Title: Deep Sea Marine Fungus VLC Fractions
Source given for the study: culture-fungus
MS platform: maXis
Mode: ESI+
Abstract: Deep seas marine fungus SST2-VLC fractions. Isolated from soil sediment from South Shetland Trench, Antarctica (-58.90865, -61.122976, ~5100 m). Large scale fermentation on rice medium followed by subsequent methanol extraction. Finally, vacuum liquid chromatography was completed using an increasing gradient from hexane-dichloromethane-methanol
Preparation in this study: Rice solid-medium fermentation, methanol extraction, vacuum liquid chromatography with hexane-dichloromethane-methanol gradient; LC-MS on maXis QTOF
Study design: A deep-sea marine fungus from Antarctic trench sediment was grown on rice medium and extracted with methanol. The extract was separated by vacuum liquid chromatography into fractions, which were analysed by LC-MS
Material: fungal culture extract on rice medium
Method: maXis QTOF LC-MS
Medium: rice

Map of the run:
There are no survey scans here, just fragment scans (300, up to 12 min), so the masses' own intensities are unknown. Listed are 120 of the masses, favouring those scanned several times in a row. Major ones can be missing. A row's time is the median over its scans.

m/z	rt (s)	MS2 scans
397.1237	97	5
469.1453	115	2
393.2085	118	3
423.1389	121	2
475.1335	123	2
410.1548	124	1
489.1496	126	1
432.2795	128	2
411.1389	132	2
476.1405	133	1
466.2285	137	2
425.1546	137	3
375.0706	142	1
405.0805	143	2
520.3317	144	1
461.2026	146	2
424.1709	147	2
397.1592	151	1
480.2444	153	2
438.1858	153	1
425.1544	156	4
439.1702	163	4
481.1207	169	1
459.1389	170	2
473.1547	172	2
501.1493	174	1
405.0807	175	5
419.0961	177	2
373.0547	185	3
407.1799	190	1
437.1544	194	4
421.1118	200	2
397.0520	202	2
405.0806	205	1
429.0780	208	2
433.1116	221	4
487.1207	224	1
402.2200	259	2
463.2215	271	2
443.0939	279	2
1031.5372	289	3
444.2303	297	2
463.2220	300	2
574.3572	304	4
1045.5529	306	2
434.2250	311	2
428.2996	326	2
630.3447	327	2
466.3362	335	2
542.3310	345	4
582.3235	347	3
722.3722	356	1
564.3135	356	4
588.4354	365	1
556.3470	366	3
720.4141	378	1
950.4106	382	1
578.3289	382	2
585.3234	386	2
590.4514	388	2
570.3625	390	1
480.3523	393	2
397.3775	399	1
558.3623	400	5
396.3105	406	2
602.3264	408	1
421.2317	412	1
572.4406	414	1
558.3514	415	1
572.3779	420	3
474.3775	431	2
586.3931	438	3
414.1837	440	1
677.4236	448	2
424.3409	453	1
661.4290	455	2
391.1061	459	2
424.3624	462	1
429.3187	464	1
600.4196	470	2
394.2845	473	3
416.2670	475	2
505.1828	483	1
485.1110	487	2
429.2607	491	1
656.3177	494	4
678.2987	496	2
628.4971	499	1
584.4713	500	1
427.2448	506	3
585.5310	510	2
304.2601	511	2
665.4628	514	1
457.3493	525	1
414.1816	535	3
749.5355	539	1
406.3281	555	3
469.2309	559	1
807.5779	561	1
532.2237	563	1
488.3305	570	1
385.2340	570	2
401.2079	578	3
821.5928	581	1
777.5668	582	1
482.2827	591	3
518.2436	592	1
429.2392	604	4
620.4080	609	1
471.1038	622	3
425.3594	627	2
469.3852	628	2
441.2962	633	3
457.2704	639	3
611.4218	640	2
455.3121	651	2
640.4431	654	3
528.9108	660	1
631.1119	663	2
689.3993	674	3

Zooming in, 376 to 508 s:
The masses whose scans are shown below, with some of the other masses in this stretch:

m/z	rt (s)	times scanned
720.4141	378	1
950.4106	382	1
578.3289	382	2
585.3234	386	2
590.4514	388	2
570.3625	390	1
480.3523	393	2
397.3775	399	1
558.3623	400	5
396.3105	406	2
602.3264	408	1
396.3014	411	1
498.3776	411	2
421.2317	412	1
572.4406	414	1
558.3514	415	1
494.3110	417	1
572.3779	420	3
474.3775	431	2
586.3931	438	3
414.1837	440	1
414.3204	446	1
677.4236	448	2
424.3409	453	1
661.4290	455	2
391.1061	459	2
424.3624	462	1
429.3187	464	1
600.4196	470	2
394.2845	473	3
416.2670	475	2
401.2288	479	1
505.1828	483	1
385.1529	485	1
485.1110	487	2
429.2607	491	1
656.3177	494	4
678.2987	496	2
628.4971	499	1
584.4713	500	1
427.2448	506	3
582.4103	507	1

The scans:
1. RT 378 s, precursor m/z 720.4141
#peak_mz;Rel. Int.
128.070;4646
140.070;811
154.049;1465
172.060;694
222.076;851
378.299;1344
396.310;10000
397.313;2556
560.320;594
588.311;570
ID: Likely formula C35H61NO14 ([M+H]+, ion C35H62NO14+).
Assigned peaks:
  m/z 128.070 C6H10NO2+
  m/z 140.070 C7H10NO2+
  m/z 154.049 C7H8NO3+
  m/z 172.060 C7H10NO4+
  m/z 222.076 C11H12NO4+
  m/z 378.299 C23H40NO3+
  m/z 396.310 C23H42NO4+

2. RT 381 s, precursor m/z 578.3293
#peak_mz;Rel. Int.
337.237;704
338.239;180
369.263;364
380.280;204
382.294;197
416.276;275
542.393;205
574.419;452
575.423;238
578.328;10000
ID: Losses from the precursor: C6H10O5 to 416.276. Formula: undetermined. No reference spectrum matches.

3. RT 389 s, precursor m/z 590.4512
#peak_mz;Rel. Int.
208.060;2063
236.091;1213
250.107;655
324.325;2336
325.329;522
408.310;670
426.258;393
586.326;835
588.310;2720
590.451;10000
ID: Formula: undetermined. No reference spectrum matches.

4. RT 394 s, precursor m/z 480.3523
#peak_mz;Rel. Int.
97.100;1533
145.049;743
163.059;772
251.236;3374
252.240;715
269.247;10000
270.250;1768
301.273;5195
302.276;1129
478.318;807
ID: Likely formula C24H46O8 ([M+NH4]+, ion C24H50NO8+).
Assigned peaks:
  m/z 97.100 C7H13+
  m/z 145.049 C6H9O4+
  m/z 163.059 C6H11O5+
  m/z 251.236 C17H31O+
  m/z 269.247 C17H33O2+
  m/z 301.273 C18H37O3+

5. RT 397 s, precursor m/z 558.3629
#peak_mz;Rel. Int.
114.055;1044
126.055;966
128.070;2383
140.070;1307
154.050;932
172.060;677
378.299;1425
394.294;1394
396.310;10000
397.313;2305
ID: Tentatively Epicoccamide, CC(CCCCCCCCCCCCCCOC1OC(CO)C(O)C(O)C1O)C(O)=C1C(=O)C(C)N(C)C1=O or a related isomer (C29H51NO9, [M+H]+). Likely class: Fatty Acyls.
Assigned peaks:
  m/z 114.055 C5H8NO2+
  m/z 126.055 C6H8NO2+
  m/z 128.070 C6H10NO2+
  m/z 140.070 C7H10NO2+
  m/z 154.050 C7H8NO3+
  m/z 172.060 C7H10NO4+
  m/z 378.299 C23H40NO3+
  m/z 394.294 C23H40NO4+
  m/z 396.310 C23H42NO4+

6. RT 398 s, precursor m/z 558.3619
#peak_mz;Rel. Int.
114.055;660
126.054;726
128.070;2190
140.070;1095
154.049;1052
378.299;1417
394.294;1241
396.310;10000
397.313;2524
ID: Likely formula C29H51NO9 ([M+H]+, ion C29H52NO9+). Likely class: Fatty Acyls.
Assigned peaks:
  m/z 114.055 C5H8NO2+
  m/z 126.054 C6H8NO2+
  m/z 128.070 C6H10NO2+
  m/z 140.070 C7H10NO2+
  m/z 154.049 C7H8NO3+
  m/z 378.299 C23H40NO3+
  m/z 394.294 C23H40NO4+
  m/z 396.310 C23H42NO4+

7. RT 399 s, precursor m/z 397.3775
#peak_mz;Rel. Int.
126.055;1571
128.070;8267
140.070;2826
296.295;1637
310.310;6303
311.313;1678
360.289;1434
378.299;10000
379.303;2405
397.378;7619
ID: Ion formula probably C24H49N2O2+.
Assigned peaks:
  m/z 126.055 C6H8NO2+
  m/z 128.070 C6H10NO2+
  m/z 140.070 C7H10NO2+
  m/z 310.310 C20H40NO+ (C4H9NO lost)
  m/z 397.378 C24H49N2O2+ precursor

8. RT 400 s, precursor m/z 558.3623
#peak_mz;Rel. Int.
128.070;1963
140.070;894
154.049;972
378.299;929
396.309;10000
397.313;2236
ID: Likely formula C29H51NO9 ([M+H]+, ion C29H52NO9+). Likely class: Fatty Acyls.
Assigned peaks:
  m/z 128.070 C6H10NO2+
  m/z 140.070 C7H10NO2+
  m/z 154.049 C7H8NO3+
  m/z 378.299 C23H40NO3+
  m/z 396.309 C23H42NO4+

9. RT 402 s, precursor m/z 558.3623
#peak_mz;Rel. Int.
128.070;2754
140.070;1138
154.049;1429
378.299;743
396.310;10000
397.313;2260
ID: Tentatively Epicoccamide, CC(CCCCCCCCCCCCCCOC1OC(CO)C(O)C(O)C1O)C(O)=C1C(=O)C(C)N(C)C1=O or a related isomer (C29H51NO9, [M+H]+). Likely class: Fatty Acyls.
Assigned peaks:
  m/z 128.070 C6H10NO2+
  m/z 140.070 C7H10NO2+
  m/z 154.049 C7H8NO3+
  m/z 378.299 C23H40NO3+
  m/z 396.310 C23H42NO4+

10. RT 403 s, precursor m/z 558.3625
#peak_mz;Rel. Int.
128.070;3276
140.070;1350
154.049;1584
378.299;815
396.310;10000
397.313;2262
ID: Tentatively Epicoccamide, CC(CCCCCCCCCCCCCCOC1OC(CO)C(O)C(O)C1O)C(O)=C1C(=O)C(C)N(C)C1=O or a related isomer (C29H51NO9, [M+H]+). Likely class: Fatty Acyls.
Assigned peaks:
  m/z 128.070 C6H10NO2+
  m/z 140.070 C7H10NO2+
  m/z 154.049 C7H8NO3+
  m/z 378.299 C23H40NO3+
  m/z 396.310 C23H42NO4+

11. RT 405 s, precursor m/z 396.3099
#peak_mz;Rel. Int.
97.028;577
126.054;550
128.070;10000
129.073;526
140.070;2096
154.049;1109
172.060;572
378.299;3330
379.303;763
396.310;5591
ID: The ion is C23H42NO4+.
Assigned peaks:
  m/z 97.028 C5H5O2+
  m/z 126.054 C6H8NO2+
  m/z 128.070 C6H10NO2+
  m/z 140.070 C7H10NO2+
  m/z 154.049 C7H8NO3+
  m/z 172.060 C7H10NO4+
  m/z 378.299 C23H40NO3+ (H2O lost)
  m/z 396.310 C23H42NO4+ precursor

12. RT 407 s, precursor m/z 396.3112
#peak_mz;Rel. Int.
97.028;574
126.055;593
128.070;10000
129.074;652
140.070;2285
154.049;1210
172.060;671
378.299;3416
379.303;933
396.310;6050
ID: The ion is C23H42NO4+.
Assigned peaks:
  m/z 97.028 C5H5O2+
  m/z 126.055 C6H8NO2+
  m/z 128.070 C6H10NO2+
  m/z 140.070 C7H10NO2+
  m/z 154.049 C7H8NO3+
  m/z 172.060 C7H10NO4+
  m/z 378.299 C23H40NO3+ (H2O lost)
  m/z 396.310 C23H42NO4+ precursor

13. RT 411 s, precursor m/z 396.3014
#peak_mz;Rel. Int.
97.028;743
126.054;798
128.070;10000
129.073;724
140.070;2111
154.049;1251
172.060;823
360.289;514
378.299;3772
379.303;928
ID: Fragments with one fitting formula: 172.060 C7H10NO4+, 154.049 C7H8NO3+, 140.070 C7H10NO2+, 128.070 C6H10NO2+, 126.054 C6H8NO2+, 97.028 C5H5O2+. Formula: undetermined. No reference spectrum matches.

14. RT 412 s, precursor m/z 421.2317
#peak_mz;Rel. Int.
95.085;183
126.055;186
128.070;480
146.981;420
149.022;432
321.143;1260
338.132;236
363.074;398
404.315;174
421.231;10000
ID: [M+Na]+ of C18H39O7P; best candidate, uncertain: Tri(butoxyethyl)phosphate, CCCCOCCOP(=O)(OCCOCCCC)OCCOCCCC.

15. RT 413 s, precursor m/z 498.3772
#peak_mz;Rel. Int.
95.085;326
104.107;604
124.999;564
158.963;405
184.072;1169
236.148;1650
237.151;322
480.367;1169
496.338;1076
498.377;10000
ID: [M+H]+ of LDGTS 18:2, C28H51NO6 (rule-based lipid annotation). Double-bond position and branching are not determined.
Assigned peaks:
  m/z 95.085 C7H11+
  m/z 236.148 C10H22NO5+
  m/z 480.367 C28H50NO5+ (H2O lost)
  m/z 498.377 C28H52NO6+ precursor

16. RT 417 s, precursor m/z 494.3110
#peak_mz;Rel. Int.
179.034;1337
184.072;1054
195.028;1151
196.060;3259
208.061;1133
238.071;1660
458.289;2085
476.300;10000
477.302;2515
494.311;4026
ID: Losses from the precursor: H2O to 476.300, 2 H2O to 458.289. Formula: undetermined. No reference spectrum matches.

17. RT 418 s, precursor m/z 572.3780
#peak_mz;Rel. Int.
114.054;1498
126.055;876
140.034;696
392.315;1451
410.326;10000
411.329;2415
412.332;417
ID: Likely formula C30H53NO9 ([M+H]+, ion C30H54NO9+).
Assigned peaks:
  m/z 114.054 C5H8NO2+
  m/z 126.055 C6H8NO2+
  m/z 140.034 C6H6NO3+
  m/z 392.315 C24H42NO3+
  m/z 410.326 C24H44NO4+

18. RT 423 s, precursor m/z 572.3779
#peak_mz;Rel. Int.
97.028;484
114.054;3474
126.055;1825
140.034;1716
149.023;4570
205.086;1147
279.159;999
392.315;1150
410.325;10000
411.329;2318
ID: Likely formula C30H53NO9 ([M+H]+, ion C30H54NO9+).
Assigned peaks:
  m/z 97.028 C5H5O2+
  m/z 114.054 C5H8NO2+
  m/z 126.055 C6H8NO2+
  m/z 140.034 C6H6NO3+
  m/z 149.023 C8H5O3+
  m/z 205.086 C12H13O3+
  m/z 279.159 C16H23O4+
  m/z 392.315 C24H42NO3+
  m/z 410.325 C24H44NO4+

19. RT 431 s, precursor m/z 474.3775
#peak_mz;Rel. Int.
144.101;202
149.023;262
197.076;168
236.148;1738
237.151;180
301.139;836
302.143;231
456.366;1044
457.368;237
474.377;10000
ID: lyso-DGTS or lyso-DGTA betaine lipid; LDGTS 16:0; C26H51NO6; [M+H]+. The spectrum gives chain length, not branching or attachment site.
Assigned peaks:
  m/z 144.101 C7H14NO2+
  m/z 149.023 C8H5O3+
  m/z 236.148 C10H22NO5+
  m/z 456.366 C26H50NO5+ (H2O lost)
  m/z 474.377 C26H52NO6+ precursor

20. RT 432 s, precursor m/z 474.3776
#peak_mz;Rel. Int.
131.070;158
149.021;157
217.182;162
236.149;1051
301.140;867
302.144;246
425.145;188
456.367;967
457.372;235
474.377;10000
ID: [M+H]+ of LDGTS 16:0, C26H51NO6 (rule-based lipid annotation). Branching and the place of the chain on the backbone are not determined.
Assigned peaks:
  m/z 131.070 C6H11O3+
  m/z 217.182 C15H23N+•
  m/z 236.149 C10H22NO5+
  m/z 456.367 C26H50NO5+ (H2O lost)
  m/z 474.377 C26H52NO6+ precursor

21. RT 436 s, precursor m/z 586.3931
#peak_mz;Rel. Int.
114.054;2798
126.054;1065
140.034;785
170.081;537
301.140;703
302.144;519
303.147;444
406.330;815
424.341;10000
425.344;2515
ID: Likely formula C31H55NO9 ([M+H]+, ion C31H56NO9+). Likely class: Fatty Acyls.
Assigned peaks:
  m/z 114.054 C5H8NO2+
  m/z 126.054 C6H8NO2+
  m/z 140.034 C6H6NO3+
  m/z 170.081 C8H12NO3+
  m/z 302.144 C10H24NO9+
  m/z 406.330 C25H44NO3+
  m/z 424.341 C25H46NO4+
Structure candidates for C31H55NO9 [M+H]+, most likely first:
  epicoccamide D, CC(CCCCCCCCCCCCCCCCOC1OC(CO)C(O)C(O)C1O)C(O)=C1C(=O)C(C)N(C)C1=O, p=0.10
  none of these, p=0.90

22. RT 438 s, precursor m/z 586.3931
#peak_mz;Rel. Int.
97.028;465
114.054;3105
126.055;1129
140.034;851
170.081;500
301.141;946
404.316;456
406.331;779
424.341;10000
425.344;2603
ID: Likely formula C31H55NO9 ([M+H]+, ion C31H56NO9+). Likely class: Fatty Acyls.
Assigned peaks:
  m/z 97.028 C5H5O2+
  m/z 114.054 C5H8NO2+
  m/z 126.055 C6H8NO2+
  m/z 140.034 C6H6NO3+
  m/z 170.081 C8H12NO3+
  m/z 404.316 C25H42NO3+
  m/z 406.331 C25H44NO3+
  m/z 424.341 C25H46NO4+
Structure candidates for C31H55NO9 [M+H]+, most likely first:
  epicoccamide D, CC(CCCCCCCCCCCCCCCCOC1OC(CO)C(O)C(O)C1O)C(O)=C1C(=O)C(C)N(C)C1=O, p=0.10
  none of these, p=0.90

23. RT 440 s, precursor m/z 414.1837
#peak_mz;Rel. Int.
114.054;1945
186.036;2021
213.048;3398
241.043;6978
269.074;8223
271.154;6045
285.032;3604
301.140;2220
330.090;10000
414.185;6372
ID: Fragments with one fitting formula: 114.054 C5H8NO2+. Formula: undetermined. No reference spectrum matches.

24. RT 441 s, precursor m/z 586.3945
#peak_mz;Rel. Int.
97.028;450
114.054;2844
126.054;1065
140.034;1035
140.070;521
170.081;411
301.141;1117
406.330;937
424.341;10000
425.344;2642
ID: Likely formula C31H55NO9 ([M+H]+, ion C31H56NO9+). Likely class: Fatty Acyls.
Assigned peaks:
  m/z 97.028 C5H5O2+
  m/z 114.054 C5H8NO2+
  m/z 126.054 C6H8NO2+
  m/z 140.034 C6H6NO3+
  m/z 140.070 C7H10NO2+
  m/z 170.081 C8H12NO3+
  m/z 406.330 C25H44NO3+
  m/z 424.341 C25H46NO4+
Structure candidates for C31H55NO9 [M+H]+, most likely first:
  epicoccamide D, CC(CCCCCCCCCCCCCCCCOC1OC(CO)C(O)C(O)C1O)C(O)=C1C(=O)C(C)N(C)C1=O, p=0.10
  none of these, p=0.90

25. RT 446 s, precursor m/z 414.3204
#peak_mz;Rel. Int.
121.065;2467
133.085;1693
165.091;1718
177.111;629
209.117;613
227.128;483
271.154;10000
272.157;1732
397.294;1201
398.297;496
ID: Tentatively CCCCCCC(C)(C)c1ccc(OCCOCCOCCOCCO)cc1 or a related isomer (C23H40O5, [M+NH4]+).
Assigned peaks:
  m/z 121.065 C8H9O+
  m/z 165.091 C10H13O2+
  m/z 209.117 C12H17O3+
  m/z 271.154 C14H23O5+
  m/z 397.294 C23H41O5+ (NH3 lost)
Structure candidates for C23H40O5 [M+NH4]+, most likely first:
  CCCCCCC(C)(C)c1ccc(OCCOCCOCCOCCO)cc1, p=0.41
  none of these, p=0.59

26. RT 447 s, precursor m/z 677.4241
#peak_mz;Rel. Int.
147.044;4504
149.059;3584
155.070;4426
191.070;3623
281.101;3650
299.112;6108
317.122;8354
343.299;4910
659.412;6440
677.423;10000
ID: Tentatively CCC(C)C(O)C(C)C=C(C)C=CCC(C)C(O)C(C)C=C(C)C=CC(O)C(C)(C)c1cc(O)c(C2OC(CO)CC(O)C2O)c(=O)o1 or a related isomer (C38H60O10, [M+H]+). Likely class: Prenol lipids.
Assigned peaks:
  m/z 147.044 C9H7O2+
  m/z 149.059 C9H9O2+
  m/z 155.070 C8H11O3+
  m/z 191.070 C11H11O3+
  m/z 281.101 C14H17O6+
  m/z 299.112 C14H19O7+
  m/z 317.122 C14H21O8+
  m/z 343.299 C24H39O+
  m/z 659.412 C38H59O9+ (H2O lost)
  m/z 677.423 C38H61O10+ precursor

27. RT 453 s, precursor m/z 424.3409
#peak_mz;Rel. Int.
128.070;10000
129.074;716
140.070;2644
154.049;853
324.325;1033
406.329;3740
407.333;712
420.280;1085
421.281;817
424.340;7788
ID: The ion is C25H46NO4+.
Assigned peaks:
  m/z 128.070 C6H10NO2+
  m/z 140.070 C7H10NO2+
  m/z 154.049 C7H8NO3+
  m/z 324.325 C21H42NO+
  m/z 406.329 C25H44NO3+ (H2O lost)
  m/z 424.340 C25H46NO4+ precursor

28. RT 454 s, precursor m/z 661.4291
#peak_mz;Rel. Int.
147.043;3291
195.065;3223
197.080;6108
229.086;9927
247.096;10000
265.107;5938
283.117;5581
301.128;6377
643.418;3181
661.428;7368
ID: Likely formula C38H60O9 ([M+H]+, ion C38H61O9+). Likely class: Prenol lipids.
Assigned peaks:
  m/z 147.043 C9H7O2+
  m/z 195.065 C10H11O4+
  m/z 197.080 C10H13O4+
  m/z 229.086 C14H13O3+
  m/z 247.096 C14H15O4+
  m/z 265.107 C14H17O5+
  m/z 283.117 C14H19O6+
  m/z 301.128 C14H21O7+
  m/z 643.418 C38H59O8+ (H2O lost)
  m/z 661.428 C38H61O9+ precursor

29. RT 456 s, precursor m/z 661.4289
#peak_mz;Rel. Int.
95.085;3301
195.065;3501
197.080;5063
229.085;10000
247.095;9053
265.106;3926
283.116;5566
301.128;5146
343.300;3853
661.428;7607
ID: Likely formula C38H60O9 ([M+H]+, ion C38H61O9+). Likely class: Prenol lipids.
Assigned peaks:
  m/z 95.085 C7H11+
  m/z 195.065 C10H11O4+
  m/z 197.080 C10H13O4+
  m/z 229.085 C14H13O3+
  m/z 247.095 C14H15O4+
  m/z 265.106 C14H17O5+
  m/z 283.116 C14H19O6+
  m/z 301.128 C14H21O7+
  m/z 661.428 C38H61O9+ precursor

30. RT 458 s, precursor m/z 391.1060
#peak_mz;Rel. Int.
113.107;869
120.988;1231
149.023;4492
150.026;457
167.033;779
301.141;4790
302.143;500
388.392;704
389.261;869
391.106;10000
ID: Fragments with one fitting formula: 113.107 C6H13N2+. Ranked ion formulas (unconfirmed): C17H19N4O5S+ 0.46. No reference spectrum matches.

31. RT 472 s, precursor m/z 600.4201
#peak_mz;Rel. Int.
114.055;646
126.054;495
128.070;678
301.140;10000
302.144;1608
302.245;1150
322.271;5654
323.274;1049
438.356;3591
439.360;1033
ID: Fragments with one fitting formula: 128.070 C6H10NO2+, 114.055 C5H8NO2+. Formula: undetermined. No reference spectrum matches.

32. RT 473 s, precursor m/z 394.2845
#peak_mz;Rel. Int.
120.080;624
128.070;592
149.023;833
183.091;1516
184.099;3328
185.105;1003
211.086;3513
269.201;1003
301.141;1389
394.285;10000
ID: Fragments with one fitting formula: 128.070 C6H10NO2+, 120.080 C8H10N+. Often a marker: 120.080 (phenylalanine immonium); isomers are possible. Ranked ion formulas (unconfirmed): C25H36N3O+ 0.17. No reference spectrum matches.

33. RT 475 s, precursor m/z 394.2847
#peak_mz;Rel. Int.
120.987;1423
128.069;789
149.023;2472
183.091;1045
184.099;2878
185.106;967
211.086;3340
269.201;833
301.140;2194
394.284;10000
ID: Formula: undetermined. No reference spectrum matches.

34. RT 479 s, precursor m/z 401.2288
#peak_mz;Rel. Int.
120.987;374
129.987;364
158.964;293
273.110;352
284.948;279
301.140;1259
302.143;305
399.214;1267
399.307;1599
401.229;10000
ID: Ion formula probably C22H34NaO5+.

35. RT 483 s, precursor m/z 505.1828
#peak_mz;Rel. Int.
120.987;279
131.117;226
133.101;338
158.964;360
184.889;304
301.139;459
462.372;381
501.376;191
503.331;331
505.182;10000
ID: Fragments with one fitting formula: 133.101 C10H13+. Formula: undetermined. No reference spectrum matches.

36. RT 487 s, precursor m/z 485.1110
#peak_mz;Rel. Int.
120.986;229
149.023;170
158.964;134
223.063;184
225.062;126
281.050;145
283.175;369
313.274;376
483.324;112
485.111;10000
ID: Formula: undetermined. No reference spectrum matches.

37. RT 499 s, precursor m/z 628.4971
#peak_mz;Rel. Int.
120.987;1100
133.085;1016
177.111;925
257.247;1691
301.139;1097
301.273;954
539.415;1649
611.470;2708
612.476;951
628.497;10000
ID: Ion formula probably C32H70NO10+.

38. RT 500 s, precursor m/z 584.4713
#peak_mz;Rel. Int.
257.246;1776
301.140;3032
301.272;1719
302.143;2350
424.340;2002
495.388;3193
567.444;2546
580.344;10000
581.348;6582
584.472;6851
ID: Ion formula probably C30H66NO9+. Much of the strong signal is not assigned to this ion.

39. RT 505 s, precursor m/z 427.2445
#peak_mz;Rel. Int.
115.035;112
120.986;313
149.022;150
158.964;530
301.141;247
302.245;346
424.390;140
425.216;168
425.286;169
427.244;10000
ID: Fragments with one fitting formula: 149.022 C8H5O3+. Often a marker: 149.022 (phthalate); isomers are possible. Formula: undetermined. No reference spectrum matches.

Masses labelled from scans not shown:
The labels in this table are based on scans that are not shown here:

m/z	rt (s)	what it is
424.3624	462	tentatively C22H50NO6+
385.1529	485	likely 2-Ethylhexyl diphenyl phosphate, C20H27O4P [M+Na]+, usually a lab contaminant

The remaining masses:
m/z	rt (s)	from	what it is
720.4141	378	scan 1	probably C35H61NO14 [M+H]+
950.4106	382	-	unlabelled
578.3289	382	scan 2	unlabelled
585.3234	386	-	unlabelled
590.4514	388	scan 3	unlabelled
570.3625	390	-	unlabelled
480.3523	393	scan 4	probably C24H46O8 [M+NH4]+
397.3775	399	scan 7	tentatively C24H49N2O2+
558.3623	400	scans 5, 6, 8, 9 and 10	tentatively Epicoccamide or an isomer, C29H51NO9 [M+H]+
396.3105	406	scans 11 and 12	C23H42NO4+
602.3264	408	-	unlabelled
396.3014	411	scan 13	unlabelled
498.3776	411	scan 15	LDGTS 18:2, C28H51NO6 [M+H]+
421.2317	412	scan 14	tentatively Tri(butoxyethyl)phosphate, C18H39O7P [M+Na]+, usually a lab contaminant
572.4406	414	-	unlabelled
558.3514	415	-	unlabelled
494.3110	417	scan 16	unlabelled
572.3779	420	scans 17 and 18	probably C30H53NO9 [M+H]+
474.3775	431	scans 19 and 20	LDGTS 16:0, C26H51NO6 [M+H]+
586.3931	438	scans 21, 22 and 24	probably C31H55NO9 [M+H]+
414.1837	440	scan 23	unlabelled
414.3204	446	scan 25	tentatively CCCCCCC(C)(C)c1ccc(OCCOCCOCCOCCO)cc1 or an isomer, C23H40O5 [M+NH4]+, usually a lab contaminant
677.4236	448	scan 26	tentatively CCC(C)C(O)C(C)C=C(C)C=CCC(C)C(O)C(C)C=C(C)C=CC(O)C(C)(C)c1cc(O)c(C2OC(CO)CC(O)C2O)c(=O)o1 or an isomer, C38H60O10 [M+H]+
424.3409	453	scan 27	C25H46NO4+
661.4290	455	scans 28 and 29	probably C38H60O9 [M+H]+
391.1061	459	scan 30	unlabelled
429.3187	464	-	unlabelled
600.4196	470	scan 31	unlabelled
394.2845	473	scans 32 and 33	unlabelled
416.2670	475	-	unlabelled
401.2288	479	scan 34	tentatively C22H34NaO5+
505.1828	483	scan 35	unlabelled
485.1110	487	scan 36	unlabelled
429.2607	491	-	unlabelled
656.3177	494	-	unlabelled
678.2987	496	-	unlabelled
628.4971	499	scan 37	tentatively C32H70NO10+
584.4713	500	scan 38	tentatively C30H66NO9+ (the spectrum may be mixed)
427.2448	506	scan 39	unlabelled
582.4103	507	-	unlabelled